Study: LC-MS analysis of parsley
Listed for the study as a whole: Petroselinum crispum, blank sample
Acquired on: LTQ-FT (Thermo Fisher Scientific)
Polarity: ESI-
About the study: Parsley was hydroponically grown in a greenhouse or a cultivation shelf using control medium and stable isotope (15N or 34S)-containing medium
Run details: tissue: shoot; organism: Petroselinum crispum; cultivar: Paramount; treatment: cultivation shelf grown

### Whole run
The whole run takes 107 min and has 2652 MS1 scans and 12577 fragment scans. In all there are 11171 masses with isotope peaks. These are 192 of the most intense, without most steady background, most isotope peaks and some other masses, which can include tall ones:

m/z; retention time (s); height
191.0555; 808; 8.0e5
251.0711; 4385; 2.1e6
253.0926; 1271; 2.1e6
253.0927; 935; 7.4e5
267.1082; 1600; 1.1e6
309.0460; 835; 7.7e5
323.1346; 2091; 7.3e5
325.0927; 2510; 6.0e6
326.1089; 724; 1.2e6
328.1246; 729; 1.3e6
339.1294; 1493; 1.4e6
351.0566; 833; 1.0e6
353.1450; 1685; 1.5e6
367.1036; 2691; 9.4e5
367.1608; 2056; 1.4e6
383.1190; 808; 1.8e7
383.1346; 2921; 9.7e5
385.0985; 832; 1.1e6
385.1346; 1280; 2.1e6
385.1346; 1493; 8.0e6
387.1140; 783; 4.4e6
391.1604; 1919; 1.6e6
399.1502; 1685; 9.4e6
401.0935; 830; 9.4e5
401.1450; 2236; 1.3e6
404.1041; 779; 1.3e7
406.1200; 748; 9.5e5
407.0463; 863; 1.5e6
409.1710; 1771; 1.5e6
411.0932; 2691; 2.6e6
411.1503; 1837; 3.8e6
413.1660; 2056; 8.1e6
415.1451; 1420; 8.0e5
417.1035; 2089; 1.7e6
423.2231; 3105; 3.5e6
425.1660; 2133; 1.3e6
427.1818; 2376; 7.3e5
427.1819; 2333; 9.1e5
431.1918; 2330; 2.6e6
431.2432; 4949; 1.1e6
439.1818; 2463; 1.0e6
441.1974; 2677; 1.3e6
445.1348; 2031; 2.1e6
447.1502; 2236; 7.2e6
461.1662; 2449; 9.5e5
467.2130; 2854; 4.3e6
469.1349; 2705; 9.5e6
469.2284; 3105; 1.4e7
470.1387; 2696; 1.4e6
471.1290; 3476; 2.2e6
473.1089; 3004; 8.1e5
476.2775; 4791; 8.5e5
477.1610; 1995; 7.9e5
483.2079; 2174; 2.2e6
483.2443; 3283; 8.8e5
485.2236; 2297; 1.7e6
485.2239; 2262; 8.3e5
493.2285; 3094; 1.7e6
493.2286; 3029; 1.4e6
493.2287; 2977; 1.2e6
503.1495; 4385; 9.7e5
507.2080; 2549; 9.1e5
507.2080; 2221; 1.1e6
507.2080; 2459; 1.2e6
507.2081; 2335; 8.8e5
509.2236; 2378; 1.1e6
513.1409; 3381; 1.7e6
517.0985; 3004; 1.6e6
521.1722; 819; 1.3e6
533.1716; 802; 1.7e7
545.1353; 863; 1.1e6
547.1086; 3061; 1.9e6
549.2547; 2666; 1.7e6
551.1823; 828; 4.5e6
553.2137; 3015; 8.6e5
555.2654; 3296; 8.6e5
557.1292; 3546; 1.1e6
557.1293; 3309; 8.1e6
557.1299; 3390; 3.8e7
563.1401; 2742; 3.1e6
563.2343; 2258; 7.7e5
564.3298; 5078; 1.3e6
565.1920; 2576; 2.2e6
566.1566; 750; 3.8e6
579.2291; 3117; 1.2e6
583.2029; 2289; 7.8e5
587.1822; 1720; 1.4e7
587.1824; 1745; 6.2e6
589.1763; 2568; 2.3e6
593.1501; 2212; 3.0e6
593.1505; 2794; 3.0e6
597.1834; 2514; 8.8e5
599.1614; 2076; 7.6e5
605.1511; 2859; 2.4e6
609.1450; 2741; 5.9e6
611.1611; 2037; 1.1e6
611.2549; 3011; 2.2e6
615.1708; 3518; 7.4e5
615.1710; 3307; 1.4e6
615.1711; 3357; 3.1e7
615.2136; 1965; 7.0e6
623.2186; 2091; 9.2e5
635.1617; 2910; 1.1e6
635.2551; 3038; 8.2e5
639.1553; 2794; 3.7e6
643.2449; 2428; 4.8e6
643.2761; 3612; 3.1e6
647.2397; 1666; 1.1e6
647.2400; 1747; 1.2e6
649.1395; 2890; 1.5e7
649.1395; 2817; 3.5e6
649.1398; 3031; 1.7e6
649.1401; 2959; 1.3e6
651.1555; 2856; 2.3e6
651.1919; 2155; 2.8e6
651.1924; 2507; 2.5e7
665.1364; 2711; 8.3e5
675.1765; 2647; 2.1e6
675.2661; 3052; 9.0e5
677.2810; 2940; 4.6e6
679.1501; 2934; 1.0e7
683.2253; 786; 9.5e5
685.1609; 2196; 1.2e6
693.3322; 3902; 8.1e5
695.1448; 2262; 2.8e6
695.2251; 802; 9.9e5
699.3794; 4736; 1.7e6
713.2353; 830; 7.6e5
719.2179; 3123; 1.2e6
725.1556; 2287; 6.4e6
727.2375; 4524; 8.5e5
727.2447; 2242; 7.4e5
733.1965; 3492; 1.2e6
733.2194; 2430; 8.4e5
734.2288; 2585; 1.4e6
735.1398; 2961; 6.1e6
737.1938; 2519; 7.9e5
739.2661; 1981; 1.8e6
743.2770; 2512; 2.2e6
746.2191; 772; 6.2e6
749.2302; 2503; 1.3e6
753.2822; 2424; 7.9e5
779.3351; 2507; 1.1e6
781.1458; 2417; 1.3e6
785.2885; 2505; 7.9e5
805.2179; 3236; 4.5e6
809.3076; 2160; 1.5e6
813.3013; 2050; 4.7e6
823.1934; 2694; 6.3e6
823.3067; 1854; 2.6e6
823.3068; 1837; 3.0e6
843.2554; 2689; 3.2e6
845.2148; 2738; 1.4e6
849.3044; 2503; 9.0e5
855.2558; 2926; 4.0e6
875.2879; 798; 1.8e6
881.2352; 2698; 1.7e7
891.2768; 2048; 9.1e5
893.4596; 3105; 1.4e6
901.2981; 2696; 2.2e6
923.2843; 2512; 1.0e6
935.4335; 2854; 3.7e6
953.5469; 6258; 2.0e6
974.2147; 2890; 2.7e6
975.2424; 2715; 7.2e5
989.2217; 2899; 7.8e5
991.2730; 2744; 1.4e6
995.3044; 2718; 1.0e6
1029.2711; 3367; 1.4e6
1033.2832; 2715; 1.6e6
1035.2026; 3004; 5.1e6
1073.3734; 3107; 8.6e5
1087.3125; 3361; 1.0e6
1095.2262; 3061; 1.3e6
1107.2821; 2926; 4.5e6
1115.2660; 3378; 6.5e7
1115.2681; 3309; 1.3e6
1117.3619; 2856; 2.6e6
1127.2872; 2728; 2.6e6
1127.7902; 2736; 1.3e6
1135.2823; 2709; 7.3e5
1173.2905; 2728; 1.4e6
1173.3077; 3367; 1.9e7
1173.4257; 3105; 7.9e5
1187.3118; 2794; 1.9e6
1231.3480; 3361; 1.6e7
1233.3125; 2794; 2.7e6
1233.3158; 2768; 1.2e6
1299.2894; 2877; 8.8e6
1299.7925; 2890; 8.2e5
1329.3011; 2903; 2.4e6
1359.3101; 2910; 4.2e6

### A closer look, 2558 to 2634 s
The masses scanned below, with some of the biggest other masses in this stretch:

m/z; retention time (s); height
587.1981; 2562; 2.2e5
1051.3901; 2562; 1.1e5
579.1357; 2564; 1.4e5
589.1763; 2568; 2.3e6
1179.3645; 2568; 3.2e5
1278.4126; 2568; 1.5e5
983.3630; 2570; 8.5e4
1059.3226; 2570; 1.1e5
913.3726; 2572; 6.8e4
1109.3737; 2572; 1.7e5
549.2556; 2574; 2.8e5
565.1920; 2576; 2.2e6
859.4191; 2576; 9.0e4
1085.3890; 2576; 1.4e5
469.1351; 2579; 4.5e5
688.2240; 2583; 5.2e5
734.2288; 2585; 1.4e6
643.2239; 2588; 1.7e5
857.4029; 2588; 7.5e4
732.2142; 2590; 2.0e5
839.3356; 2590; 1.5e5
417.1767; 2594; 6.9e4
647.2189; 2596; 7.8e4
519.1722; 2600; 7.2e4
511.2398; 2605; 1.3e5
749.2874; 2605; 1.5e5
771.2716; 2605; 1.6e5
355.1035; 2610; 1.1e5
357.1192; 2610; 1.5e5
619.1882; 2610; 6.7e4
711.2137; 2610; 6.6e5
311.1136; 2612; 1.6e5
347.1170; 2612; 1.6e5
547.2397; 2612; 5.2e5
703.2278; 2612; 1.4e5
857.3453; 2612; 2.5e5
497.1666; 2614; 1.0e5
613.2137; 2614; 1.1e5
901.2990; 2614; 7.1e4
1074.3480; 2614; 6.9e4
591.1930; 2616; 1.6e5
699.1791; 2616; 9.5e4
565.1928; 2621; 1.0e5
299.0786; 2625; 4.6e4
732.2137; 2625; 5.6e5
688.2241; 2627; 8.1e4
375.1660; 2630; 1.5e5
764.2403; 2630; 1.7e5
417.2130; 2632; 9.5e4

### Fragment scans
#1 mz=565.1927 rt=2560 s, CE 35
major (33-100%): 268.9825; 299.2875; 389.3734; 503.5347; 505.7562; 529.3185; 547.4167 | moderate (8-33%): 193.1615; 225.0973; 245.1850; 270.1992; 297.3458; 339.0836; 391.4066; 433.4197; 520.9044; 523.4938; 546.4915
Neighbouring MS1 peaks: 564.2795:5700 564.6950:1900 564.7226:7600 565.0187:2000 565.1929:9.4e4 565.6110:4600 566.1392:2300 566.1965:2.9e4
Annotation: Ion formula probably C27H33O13-. Some main peaks are unassigned, so the spectrum may be mixed.

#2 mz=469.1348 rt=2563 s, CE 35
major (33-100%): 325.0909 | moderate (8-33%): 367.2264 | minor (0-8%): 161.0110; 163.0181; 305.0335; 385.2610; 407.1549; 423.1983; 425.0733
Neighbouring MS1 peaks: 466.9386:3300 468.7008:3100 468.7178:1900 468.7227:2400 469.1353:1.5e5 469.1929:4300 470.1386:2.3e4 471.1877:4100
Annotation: Candidate ion formulas, none certain: C15H26N4O11P-, score 0.09.

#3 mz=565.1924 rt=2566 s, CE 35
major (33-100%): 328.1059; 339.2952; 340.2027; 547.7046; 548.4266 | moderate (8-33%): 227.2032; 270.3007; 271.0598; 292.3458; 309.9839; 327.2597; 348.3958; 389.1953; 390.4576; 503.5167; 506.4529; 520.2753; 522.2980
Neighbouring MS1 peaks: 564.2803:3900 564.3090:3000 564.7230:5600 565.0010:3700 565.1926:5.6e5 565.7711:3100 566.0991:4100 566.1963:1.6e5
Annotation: Ion formula probably C27H33O13-. Some main peaks are unassigned, so the spectrum may be mixed.

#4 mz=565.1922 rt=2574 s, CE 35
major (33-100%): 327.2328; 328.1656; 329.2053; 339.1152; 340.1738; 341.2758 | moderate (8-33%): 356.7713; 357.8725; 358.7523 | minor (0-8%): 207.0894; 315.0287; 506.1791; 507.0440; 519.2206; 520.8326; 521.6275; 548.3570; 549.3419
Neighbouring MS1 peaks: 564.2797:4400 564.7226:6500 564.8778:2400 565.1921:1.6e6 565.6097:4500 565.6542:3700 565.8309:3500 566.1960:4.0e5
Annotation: Candidate ion formulas, none certain: C22H38N4O7PS2-, score 0.22.

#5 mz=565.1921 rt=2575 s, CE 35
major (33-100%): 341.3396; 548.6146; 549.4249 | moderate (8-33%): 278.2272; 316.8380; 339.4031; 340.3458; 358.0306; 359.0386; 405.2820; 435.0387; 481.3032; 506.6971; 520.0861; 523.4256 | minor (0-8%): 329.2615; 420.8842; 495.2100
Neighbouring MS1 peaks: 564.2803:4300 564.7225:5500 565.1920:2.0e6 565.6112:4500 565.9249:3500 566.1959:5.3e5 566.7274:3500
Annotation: Ion formula probably C27H33O13-. Some main peaks are unassigned, so the spectrum may be mixed.

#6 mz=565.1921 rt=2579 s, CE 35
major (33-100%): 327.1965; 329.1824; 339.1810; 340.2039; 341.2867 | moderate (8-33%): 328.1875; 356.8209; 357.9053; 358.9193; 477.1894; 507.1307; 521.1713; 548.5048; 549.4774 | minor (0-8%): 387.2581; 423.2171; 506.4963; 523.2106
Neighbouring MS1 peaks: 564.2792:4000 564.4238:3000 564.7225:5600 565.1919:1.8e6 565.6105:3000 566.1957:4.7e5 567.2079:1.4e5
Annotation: Ion formula probably C27H33O13-.

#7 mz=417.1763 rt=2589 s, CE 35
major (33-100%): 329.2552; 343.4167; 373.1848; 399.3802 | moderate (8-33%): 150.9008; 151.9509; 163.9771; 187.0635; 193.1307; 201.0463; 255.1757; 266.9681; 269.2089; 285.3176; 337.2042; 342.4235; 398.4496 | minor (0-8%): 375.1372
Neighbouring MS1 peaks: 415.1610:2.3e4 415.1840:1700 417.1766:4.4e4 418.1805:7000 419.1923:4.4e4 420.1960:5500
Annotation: Ion formula probably C19H29O10-. Some main peaks are unassigned, so the spectrum may be mixed.

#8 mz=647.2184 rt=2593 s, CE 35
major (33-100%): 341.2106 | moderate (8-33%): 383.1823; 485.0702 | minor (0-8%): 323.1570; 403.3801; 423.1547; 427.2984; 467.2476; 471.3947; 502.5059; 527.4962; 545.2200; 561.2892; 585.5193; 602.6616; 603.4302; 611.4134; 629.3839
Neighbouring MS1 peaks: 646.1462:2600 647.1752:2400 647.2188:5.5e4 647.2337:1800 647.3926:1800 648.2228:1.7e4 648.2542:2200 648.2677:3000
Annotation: Candidate ion formulas, none certain: C22H40N4O16P-, score 0.16.

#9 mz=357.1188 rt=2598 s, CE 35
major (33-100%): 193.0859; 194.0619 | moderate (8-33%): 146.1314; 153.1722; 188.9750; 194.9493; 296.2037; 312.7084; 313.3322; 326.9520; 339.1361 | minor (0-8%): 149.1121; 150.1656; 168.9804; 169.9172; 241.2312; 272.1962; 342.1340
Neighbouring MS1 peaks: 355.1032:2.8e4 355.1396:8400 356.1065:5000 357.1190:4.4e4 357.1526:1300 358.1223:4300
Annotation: Ion formula probably C16H21O9-. Some main peaks are unassigned, so the spectrum may be mixed.

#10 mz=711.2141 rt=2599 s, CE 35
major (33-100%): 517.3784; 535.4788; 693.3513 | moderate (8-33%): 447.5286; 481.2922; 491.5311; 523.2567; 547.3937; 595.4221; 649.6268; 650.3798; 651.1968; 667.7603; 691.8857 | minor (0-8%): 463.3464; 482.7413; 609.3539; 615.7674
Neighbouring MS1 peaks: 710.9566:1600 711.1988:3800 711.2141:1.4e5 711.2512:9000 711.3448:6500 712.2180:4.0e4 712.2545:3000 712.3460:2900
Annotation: Ion formula probably C32H39O18-. Some main peaks are unassigned, so the spectrum may be mixed.

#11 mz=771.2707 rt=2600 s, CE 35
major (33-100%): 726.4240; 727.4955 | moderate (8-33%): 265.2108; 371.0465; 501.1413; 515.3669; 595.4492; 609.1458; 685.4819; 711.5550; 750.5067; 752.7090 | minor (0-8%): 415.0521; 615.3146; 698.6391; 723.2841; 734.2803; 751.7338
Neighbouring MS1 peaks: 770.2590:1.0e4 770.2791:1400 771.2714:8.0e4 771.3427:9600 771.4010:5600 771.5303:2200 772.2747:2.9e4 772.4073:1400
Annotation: Ion formula probably C35H47O19-. Some main peaks are unassigned, so the spectrum may be mixed.

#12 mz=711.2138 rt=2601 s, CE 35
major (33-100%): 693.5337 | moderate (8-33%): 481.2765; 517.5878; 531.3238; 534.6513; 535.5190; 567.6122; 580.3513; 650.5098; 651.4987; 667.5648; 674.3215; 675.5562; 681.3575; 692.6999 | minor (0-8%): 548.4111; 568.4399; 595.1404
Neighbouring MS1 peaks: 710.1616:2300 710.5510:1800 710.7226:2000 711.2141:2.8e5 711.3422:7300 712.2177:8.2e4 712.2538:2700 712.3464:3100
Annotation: Ion formula probably C32H39O18-. Some main peaks are unassigned, so the spectrum may be mixed.

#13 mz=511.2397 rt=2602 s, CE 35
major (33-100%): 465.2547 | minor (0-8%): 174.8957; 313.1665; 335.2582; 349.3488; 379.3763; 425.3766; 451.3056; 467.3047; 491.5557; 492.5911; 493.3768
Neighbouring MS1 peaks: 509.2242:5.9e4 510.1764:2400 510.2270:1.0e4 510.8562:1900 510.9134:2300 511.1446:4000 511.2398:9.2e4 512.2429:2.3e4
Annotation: Ion formula probably C22H39O13-. This ion alone may not settle the call. Some main peaks are unassigned, so the spectrum may be mixed.

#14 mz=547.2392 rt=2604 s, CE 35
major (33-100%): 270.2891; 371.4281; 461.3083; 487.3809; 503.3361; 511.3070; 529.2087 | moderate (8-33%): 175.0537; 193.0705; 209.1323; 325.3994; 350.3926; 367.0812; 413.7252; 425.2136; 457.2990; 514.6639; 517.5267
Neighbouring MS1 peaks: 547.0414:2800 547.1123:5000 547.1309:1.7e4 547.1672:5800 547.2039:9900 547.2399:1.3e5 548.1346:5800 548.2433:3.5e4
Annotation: Ion formula probably C25H39O13-. This scan alone may not settle the call. Some main peaks are unassigned, so the spectrum may be mixed.

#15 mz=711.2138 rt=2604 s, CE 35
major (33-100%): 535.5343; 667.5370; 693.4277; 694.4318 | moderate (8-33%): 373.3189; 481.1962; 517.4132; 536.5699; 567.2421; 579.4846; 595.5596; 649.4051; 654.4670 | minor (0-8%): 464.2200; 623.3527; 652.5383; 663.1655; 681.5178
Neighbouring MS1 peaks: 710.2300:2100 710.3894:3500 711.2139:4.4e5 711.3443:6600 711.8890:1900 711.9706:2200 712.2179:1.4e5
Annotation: Ion formula probably C32H39O18-. Some main peaks are unassigned, so the spectrum may be mixed.

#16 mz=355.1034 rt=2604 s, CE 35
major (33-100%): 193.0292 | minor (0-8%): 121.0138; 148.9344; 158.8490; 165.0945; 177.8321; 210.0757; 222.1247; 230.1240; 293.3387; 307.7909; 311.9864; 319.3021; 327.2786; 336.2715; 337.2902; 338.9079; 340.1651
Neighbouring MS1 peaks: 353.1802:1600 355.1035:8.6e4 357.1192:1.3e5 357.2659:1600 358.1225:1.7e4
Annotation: Candidate ion formulas, none certain: C16H19O9-, score 0.40.

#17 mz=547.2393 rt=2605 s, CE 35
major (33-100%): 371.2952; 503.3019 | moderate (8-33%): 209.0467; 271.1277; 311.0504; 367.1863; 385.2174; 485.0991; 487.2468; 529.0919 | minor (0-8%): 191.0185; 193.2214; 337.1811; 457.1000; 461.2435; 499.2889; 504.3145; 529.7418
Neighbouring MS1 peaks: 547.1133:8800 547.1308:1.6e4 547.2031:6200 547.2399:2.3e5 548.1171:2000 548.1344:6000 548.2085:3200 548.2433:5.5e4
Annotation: Ion formula probably C25H39O13-. This scan alone may not settle the call. Some main peaks are unassigned, so the spectrum may be mixed.

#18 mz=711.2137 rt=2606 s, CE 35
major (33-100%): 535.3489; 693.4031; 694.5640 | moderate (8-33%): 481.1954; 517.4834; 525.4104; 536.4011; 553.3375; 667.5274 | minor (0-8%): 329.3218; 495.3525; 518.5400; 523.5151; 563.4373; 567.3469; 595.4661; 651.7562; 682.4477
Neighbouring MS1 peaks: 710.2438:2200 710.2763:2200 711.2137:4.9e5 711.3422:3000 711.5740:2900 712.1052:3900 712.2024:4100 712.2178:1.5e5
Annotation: Ion formula probably C32H39O18-. Some main peaks are unassigned, so the spectrum may be mixed.

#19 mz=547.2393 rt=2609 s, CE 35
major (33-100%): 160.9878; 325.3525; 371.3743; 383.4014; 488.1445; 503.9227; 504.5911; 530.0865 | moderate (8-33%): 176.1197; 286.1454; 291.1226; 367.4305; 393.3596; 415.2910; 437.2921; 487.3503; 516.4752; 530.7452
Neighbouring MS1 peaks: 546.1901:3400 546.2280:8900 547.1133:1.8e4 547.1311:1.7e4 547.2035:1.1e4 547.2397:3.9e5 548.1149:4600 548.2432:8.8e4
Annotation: Ion formula probably C25H39O13-. This scan alone may not settle the call. Some main peaks are unassigned, so the spectrum may be mixed.

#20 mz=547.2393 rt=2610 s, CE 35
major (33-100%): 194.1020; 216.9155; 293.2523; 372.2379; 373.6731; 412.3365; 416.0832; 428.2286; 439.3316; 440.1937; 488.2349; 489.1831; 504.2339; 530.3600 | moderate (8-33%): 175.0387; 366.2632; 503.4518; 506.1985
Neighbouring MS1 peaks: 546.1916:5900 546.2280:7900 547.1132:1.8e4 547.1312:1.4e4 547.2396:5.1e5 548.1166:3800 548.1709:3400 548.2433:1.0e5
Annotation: Ion formula probably C25H39O13-. This scan alone may not settle the call. Some main peaks are unassigned, so the spectrum may be mixed.

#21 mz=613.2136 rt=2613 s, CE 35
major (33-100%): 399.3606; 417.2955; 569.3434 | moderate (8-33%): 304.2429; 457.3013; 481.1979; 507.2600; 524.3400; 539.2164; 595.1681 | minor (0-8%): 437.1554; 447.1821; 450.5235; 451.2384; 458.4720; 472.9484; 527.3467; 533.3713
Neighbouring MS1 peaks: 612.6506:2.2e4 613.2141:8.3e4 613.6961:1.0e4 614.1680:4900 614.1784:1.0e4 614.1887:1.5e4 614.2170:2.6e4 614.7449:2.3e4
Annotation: Ion formula probably C28H37O15-. Some main peaks are unassigned, so the spectrum may be mixed.

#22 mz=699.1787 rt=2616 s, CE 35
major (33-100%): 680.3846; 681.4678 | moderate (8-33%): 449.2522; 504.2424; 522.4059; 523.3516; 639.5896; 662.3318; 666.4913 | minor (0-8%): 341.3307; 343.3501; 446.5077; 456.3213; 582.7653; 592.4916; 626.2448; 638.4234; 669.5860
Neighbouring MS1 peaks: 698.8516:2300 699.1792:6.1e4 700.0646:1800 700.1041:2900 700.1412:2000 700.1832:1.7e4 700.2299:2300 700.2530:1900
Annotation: Ion formula probably C30H35O19-. Some main peaks are unassigned, so the spectrum may be mixed.

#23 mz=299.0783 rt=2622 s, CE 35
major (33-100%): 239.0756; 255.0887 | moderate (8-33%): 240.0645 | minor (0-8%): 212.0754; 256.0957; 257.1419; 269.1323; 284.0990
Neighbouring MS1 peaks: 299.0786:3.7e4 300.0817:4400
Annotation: Ion formula probably C14H11N4O4-.
Peak assignments:
  m/z 255.0887 C13H11N4O2- (CO2 lost)
  m/z 240.0645 C12H8N4O2-•

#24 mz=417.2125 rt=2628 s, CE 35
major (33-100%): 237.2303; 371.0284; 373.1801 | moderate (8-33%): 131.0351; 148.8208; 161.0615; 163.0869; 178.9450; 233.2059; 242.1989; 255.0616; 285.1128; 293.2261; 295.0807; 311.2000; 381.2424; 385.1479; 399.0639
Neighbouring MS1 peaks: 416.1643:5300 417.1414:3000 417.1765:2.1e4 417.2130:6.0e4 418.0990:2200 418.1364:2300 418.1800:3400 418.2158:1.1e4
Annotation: Ion formula probably C20H33O9-. Some main peaks are unassigned, so the spectrum may be mixed.

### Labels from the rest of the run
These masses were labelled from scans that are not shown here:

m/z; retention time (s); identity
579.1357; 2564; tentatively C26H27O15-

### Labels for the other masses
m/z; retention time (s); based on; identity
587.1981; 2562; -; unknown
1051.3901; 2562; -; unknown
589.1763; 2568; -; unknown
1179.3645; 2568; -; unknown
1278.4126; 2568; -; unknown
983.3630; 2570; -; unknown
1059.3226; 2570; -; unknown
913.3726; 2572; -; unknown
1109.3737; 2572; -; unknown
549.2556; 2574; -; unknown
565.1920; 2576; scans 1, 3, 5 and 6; tentatively C27H33O13- (the spectrum may be mixed)
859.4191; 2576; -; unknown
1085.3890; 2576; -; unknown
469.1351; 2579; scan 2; unknown
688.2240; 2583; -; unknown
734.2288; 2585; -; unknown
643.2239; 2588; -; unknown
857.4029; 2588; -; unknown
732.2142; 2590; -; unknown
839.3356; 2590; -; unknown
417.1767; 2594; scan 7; tentatively C19H29O10- (the spectrum may be mixed)
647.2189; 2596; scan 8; unknown
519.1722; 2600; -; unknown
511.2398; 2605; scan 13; tentatively C22H39O13- (the spectrum may be mixed)
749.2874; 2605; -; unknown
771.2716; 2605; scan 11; tentatively C35H47O19- (the spectrum may be mixed)
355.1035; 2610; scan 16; unknown
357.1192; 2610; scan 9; tentatively C16H21O9- (the spectrum may be mixed)
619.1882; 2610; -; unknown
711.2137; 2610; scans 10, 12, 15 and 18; tentatively C32H39O18- (the spectrum may be mixed)
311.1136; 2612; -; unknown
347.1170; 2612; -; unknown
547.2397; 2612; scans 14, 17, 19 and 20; tentatively C25H39O13- (the spectrum may be mixed)
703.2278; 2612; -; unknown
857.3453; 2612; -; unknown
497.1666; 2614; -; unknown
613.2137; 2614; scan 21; tentatively C28H37O15- (the spectrum may be mixed)
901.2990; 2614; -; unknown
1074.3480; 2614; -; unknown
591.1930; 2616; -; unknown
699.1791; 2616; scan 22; tentatively C30H35O19- (the spectrum may be mixed)
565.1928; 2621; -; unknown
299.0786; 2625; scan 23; tentatively C14H11N4O4-
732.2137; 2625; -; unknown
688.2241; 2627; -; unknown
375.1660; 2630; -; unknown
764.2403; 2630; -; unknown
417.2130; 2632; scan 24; tentatively C20H33O9- (the spectrum may be mixed)